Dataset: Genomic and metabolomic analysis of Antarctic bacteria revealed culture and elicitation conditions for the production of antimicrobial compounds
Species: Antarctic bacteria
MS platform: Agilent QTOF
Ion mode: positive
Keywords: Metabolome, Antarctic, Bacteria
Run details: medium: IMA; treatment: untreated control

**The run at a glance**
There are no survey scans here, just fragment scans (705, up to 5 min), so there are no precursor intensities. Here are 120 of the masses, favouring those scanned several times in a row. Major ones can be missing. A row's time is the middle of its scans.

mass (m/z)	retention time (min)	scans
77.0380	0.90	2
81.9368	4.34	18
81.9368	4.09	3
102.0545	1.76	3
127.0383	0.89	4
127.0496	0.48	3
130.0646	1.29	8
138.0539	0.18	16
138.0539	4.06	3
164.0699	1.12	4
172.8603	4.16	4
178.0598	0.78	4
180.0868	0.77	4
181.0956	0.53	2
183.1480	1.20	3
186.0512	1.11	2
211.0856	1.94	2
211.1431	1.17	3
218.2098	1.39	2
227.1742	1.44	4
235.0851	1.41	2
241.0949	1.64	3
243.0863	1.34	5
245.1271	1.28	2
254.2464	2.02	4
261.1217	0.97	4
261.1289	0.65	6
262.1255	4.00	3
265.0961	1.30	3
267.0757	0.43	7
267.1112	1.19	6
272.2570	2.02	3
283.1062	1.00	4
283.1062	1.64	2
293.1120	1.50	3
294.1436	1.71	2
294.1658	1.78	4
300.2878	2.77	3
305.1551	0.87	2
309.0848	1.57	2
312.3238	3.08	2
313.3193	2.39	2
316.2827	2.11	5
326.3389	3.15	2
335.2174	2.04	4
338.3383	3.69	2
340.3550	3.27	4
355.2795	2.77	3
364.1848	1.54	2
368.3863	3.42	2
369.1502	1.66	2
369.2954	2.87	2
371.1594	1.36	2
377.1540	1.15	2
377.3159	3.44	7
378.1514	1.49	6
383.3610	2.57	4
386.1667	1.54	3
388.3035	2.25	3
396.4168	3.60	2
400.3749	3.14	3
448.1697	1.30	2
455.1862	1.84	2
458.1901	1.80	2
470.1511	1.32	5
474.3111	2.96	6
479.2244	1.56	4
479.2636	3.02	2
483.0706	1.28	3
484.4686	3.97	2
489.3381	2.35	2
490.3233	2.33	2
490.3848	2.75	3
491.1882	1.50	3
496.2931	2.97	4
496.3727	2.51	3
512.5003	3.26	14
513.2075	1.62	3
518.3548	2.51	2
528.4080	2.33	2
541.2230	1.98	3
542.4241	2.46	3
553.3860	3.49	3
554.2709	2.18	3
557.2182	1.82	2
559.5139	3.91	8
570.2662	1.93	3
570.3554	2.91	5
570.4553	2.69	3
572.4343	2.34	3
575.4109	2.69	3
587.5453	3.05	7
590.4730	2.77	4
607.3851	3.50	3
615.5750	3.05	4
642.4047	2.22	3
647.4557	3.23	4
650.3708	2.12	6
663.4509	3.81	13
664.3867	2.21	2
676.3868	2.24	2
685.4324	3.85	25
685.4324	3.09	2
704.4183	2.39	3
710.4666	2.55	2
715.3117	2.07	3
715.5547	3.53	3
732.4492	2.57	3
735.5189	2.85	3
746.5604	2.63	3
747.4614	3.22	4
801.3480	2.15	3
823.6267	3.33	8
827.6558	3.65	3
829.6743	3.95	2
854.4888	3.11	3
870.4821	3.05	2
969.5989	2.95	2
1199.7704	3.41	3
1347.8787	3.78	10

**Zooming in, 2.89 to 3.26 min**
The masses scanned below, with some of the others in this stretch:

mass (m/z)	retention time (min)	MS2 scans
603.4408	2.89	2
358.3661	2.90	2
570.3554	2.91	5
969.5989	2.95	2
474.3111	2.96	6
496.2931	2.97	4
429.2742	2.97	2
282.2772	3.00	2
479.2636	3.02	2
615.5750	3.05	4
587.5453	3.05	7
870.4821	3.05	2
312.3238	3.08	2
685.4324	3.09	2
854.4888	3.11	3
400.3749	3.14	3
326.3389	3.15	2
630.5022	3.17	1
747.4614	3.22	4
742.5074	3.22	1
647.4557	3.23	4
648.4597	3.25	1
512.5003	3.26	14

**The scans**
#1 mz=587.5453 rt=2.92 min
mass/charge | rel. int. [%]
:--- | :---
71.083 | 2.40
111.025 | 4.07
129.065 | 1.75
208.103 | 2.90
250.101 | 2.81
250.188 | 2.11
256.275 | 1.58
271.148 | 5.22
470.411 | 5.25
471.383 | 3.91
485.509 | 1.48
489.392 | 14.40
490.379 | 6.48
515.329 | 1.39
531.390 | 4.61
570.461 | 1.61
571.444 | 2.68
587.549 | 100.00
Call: Best ion formula, uncertain: C36H72N2NaO2+. This ion alone may not settle the call.

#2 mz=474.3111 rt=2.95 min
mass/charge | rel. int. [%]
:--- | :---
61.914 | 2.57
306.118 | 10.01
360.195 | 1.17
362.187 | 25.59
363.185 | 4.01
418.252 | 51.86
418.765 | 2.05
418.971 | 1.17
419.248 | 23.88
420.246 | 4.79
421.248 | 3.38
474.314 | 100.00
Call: Ion C28H45NO3P+, likely [M+H]+ of C28H44NO3P; structure open. A better scan would help confirm this.
Annotated peaks: 474.314 precursor | 418.252 C24H37NO3P+ (loss of C4H8) | 362.187 C20H29NO3P+
Possible structures for C28H44NO3P [M+H]+ (probability): CC(C)(C)c1ccc(OP(N)(=O)Oc2ccc(C(C)(C)C)cc2C(C)(C)C)c(C(C)(C)C)c1 (in silico): 0.13 | not listed: 0.87

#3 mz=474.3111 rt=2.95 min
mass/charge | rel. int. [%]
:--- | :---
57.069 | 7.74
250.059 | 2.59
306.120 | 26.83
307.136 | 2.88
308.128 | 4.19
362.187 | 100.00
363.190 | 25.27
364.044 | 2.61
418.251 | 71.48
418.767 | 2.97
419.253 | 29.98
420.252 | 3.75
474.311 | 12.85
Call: Best ion formula, uncertain: C28H45NO3P+.
Annotated peaks: 474.311 precursor | 418.251 C24H37NO3P+ (loss of C4H8) | 362.187 C20H29NO3P+ | 57.069 C4H9+
Possible structures for C28H44NO3P [M+H]+ (probability): CC(C)(C)c1ccc(OP(N)(=O)Oc2ccc(C(C)(C)C)cc2C(C)(C)C)c(C(C)(C)C)c1 (in silico): 0.13 | not listed: 0.87

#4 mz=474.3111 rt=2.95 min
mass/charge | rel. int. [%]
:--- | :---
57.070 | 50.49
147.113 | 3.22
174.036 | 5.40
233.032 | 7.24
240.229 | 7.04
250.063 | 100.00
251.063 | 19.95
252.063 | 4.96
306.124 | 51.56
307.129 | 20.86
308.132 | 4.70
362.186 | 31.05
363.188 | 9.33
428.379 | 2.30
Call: Ion C28H45NO3P+, likely [M+H]+ of C28H44NO3P; structure open. Likely class: Benzene and substituted derivatives.
Annotated peaks: 362.186 C20H29NO3P+ | 306.124 C16H21NO3P+ | 57.070 C4H9+
Possible structures for C28H44NO3P [M+H]+ (probability): CC(C)(C)c1ccc(OP(N)(=O)Oc2ccc(C(C)(C)C)cc2C(C)(C)C)c(C(C)(C)C)c1 (in silico): 0.18 | not listed: 0.82

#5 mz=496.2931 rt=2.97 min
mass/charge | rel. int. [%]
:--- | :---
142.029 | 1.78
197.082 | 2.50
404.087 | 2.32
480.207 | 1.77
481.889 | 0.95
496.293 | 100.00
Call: Comes out with scan 2, and the two masses fit one molecule, C28H44NO3P, as [M+H]+ there and [M+Na]+ here. So this ion is probably C28H44NNaO3P+.

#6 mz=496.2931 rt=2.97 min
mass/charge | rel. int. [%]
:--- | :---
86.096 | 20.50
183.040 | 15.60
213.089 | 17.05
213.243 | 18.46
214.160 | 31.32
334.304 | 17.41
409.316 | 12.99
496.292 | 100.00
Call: Comes out with scan 2, and the two masses fit one molecule, C28H44NO3P, as [M+H]+ there and [M+Na]+ here. That would make the ion C28H44NNaO3P+.
Annotated peaks: 496.292 precursor | 214.160 C15H20N+ | 86.096 C5H12N+

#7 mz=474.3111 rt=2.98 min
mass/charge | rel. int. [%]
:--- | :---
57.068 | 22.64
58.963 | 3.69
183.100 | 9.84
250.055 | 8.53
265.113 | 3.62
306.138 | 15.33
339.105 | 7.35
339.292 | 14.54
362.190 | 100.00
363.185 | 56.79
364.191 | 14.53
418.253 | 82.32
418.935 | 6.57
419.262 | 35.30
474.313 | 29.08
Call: Ion C28H45NO3P+, likely [M+H]+ of C28H44NO3P; structure open. A better scan would help confirm this.
Annotated peaks: 474.313 precursor | 418.253 C24H37NO3P+ (loss of C4H8) | 362.190 C20H29NO3P+ | 57.068 C4H9+
Possible structures for C28H44NO3P [M+H]+ (probability): CC(C)(C)c1ccc(OP(N)(=O)Oc2ccc(C(C)(C)C)cc2C(C)(C)C)c(C(C)(C)C)c1 (in silico): 0.13 | not listed: 0.87

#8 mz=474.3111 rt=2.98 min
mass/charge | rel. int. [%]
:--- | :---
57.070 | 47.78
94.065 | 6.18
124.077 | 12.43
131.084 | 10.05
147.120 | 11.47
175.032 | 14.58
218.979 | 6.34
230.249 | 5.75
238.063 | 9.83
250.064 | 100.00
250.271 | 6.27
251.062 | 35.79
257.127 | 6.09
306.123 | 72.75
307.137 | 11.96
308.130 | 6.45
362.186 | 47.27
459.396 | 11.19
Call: Ion C28H45NO3P+, likely [M+H]+ of C28H44NO3P; structure open. Likely class: Benzene and substituted derivatives.
Annotated peaks: 362.186 C20H29NO3P+ | 306.123 C16H21NO3P+ | 257.127 C13H22O3P+ | 131.084 C10H11+ | 94.065 C6H8N+ | 57.070 C4H9+
Possible structures for C28H44NO3P [M+H]+ (probability): CC(C)(C)c1ccc(OP(N)(=O)Oc2ccc(C(C)(C)C)cc2C(C)(C)C)c(C(C)(C)C)c1 (in silico): 0.18 | not listed: 0.82

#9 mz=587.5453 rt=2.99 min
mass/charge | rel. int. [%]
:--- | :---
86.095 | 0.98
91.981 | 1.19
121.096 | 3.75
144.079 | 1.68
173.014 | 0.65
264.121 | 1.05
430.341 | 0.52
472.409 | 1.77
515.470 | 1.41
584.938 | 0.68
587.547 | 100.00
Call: Best ion formula, uncertain: C36H72N2NaO2+. This ion alone may not settle the call.
Annotated peaks: 587.547 precursor | 472.409 C29H55NNaO2+ | 121.096 C4H13N2O2+ | 86.095 C5H12N+

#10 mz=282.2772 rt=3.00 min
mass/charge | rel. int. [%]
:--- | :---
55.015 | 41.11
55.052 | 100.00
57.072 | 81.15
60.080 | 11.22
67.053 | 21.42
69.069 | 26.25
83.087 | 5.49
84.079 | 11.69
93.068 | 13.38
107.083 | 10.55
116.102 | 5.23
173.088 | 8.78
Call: The ion is C18H36NO+. A better scan would help confirm this. Much of the strong signal is not assigned to this ion.

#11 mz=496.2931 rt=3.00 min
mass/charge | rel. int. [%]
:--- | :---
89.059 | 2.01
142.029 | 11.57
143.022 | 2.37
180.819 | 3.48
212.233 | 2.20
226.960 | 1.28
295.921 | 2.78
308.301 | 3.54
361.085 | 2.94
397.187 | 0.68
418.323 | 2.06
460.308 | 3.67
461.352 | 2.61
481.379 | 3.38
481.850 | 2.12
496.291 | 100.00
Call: Comes out with scan 2, and the two masses fit one molecule, C28H44NO3P, as [M+H]+ there and [M+Na]+ here. The ion is then C28H44NNaO3P+.

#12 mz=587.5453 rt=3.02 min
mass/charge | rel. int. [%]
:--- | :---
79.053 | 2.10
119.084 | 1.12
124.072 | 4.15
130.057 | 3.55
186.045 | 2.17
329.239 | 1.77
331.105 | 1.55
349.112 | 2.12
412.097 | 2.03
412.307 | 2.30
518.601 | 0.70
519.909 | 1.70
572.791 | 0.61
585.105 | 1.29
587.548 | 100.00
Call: Best ion formula, uncertain: C36H72N2NaO2+. This ion alone may not settle the call.

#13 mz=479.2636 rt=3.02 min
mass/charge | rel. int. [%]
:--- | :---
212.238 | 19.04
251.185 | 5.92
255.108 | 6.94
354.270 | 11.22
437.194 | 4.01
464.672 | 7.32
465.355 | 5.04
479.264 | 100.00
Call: Best ion formula, uncertain: C28H41NaO3P+. This ion alone may not settle the call.

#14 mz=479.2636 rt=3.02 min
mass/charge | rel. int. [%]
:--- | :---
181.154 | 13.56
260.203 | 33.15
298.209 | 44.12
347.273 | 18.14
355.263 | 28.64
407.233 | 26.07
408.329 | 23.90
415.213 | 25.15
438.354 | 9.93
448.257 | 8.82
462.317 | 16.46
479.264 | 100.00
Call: Best ion formula, uncertain: C28H41NaO3P+. This ion alone may not settle the call.

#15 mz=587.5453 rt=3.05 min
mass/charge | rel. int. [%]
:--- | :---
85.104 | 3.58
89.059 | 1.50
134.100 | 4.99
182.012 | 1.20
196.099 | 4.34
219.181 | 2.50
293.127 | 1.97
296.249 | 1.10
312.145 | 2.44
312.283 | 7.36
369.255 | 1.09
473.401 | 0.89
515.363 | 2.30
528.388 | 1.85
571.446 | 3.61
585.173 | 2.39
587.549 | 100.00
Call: Best ion formula, uncertain: C36H72N2NaO2+. This ion alone may not settle the call.

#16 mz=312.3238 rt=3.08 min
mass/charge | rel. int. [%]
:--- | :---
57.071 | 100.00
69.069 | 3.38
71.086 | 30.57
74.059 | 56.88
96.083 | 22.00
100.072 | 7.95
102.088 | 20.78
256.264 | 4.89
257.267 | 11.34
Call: Ion C20H42NO+, likely [M+H]+ of C20H41NO; structure open.
Annotated peaks: 256.264 C16H34NO+ (loss of C4H8) | 74.059 C3H8NO+ | 71.086 C5H11+ | 57.071 C4H9+
Possible structures for C20H41NO [M+H]+ (probability): Icosanamide, CCCCCCCCCCCCCCCCCCCC(N)=O: 0.14 | N-heptadecylpropanamide, CCCCCCCCCCCCCCCCCNC(=O)CC: 0.04 | N-dodecyl-4,5-dimethylhexanamide, CCCCCCCCCCCCNC(=O)CCC(C)C(C)C: 0.04 | not listed: 0.78

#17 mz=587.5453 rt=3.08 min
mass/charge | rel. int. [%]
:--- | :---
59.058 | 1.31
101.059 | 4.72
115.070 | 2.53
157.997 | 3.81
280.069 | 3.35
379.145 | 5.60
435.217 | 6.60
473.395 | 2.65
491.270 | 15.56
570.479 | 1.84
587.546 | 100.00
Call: The ion is C36H72N2NaO2+. This ion alone may not settle the call.

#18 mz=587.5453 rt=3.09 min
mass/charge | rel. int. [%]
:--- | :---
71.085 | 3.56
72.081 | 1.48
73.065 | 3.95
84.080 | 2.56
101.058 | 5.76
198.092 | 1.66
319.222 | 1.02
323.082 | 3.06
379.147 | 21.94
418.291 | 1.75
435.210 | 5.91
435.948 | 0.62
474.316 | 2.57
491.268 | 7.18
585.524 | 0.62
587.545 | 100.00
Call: The ion is C36H72N2NaO2+. This ion alone may not settle the call.

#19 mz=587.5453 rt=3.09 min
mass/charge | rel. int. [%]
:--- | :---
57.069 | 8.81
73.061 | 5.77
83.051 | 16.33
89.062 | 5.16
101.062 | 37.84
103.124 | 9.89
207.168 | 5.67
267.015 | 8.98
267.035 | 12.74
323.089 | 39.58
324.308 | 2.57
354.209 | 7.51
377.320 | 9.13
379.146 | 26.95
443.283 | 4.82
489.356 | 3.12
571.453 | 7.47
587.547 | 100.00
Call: The ion is C36H72N2NaO2+. This ion alone may not settle the call.

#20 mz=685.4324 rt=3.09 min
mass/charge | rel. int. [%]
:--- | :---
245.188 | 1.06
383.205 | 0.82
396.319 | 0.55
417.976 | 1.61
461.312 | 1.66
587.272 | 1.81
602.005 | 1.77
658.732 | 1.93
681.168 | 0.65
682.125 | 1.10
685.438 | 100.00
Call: Best ion formula, uncertain: C42H63NaO4P+. This ion alone may not settle the call.

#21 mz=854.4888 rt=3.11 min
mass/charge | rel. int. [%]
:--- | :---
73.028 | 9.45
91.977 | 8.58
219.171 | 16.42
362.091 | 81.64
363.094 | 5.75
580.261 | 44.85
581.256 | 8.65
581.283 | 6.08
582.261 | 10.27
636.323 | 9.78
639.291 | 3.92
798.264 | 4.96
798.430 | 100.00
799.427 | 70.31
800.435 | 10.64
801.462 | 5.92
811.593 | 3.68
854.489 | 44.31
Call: Neutral losses: C4H8 to 798.430. Fragments with one fitting formula: 73.028 C3H5O2+. No confident formula. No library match.

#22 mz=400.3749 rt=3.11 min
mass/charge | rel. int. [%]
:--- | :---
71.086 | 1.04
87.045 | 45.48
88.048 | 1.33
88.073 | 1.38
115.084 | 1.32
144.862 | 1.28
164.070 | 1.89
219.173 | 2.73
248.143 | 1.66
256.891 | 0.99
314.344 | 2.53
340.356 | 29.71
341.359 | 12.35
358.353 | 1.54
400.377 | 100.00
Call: The ion is C24H50NO3+.
Annotated peaks: 400.377 precursor | 340.356 C22H46NO+ (loss of C2H4O2) | 219.173 C15H23O+ | 87.045 C4H7O2+
Possible structures for C24H49NO3 [M+H]+ (probability): 2-[2-hydroxyethyl(octadecyl)amino]ethyl acetate, CCCCCCCCCCCCCCCCCCN(CCO)CCOC(C)=O: 0.45 | not listed: 0.55

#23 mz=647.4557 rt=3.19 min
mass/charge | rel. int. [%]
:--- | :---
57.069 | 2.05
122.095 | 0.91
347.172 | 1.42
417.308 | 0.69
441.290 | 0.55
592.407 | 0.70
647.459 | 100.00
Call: [M+H]+ of C42H63O3P, probably Irgafos 168, CC(C)(C)c1ccc(OP(Oc2ccc(C(C)(C)C)cc2C(C)(C)C)Oc2ccc(C(C)(C)C)cc2C(C)(C)C)c(C(C)(C)C)c1.
Annotated peaks: 647.459 precursor | 57.069 C4H9+ (*C(C)(C)C)
Possible structures for C42H63O3P [M+H]+ (probability): Irgafos 168, CC(C)(C)c1ccc(OP(Oc2ccc(C(C)(C)C)cc2C(C)(C)C)Oc2ccc(C(C)(C)C)cc2C(C)(C)C)c(C(C)(C)C)c1: 0.82 | not listed: 0.18

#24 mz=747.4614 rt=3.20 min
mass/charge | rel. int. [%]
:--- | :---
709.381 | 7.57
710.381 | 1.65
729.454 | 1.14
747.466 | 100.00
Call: The ion is C40H68NaO11+. A better scan would help confirm this.

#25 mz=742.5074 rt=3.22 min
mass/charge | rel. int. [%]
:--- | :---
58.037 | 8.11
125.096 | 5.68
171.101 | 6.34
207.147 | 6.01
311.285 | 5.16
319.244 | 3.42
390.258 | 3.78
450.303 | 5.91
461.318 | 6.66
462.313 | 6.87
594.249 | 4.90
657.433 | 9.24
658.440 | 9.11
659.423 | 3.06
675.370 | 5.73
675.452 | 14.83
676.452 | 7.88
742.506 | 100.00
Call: Best ion formula, uncertain: C40H72NO11+.
Annotated peaks: 742.506 precursor | 657.433 C39H61O8+ | 450.303 C22H44NO8+ | 171.101 C9H15O3+ | 125.096 C8H13O+

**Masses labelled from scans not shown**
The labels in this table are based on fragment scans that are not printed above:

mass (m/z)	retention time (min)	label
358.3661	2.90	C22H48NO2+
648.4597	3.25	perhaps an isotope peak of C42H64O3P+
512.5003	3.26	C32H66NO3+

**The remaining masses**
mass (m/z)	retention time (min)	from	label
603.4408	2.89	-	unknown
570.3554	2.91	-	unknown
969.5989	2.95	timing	probably [2M+Na]+ of the molecule that gives 474.3111 (C28H44NO3P)
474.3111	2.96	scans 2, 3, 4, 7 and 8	probably C28H44NO3P [M+H]+
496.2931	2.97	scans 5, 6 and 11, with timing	probably [M+Na]+ of the molecule that gives 474.3111 (C28H44NO3P)
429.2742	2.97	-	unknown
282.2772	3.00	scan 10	probably C18H36NO+ (the spectrum may be mixed)
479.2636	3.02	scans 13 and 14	tentatively C28H41NaO3P+
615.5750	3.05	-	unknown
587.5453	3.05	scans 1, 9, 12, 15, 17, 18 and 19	tentatively C36H72N2NaO2+
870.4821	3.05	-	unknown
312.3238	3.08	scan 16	probably C20H41NO [M+H]+
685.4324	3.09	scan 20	tentatively C42H63NaO4P+
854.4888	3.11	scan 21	unknown
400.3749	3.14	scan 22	C24H50NO3+
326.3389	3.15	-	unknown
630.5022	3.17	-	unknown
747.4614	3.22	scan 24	probably C40H68NaO11+
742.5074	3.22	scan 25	tentatively C40H72NO11+
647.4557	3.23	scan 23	likely Irgafos 168, C42H63O3P [M+H]+, usually a lab contaminant

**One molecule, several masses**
- At 2.96 min, 3 masses probably come from one molecule, C28H44NO3P: 474.3111 [M+H]+, 496.2931 [M+Na]+ and 969.5989 [2M+Na]+.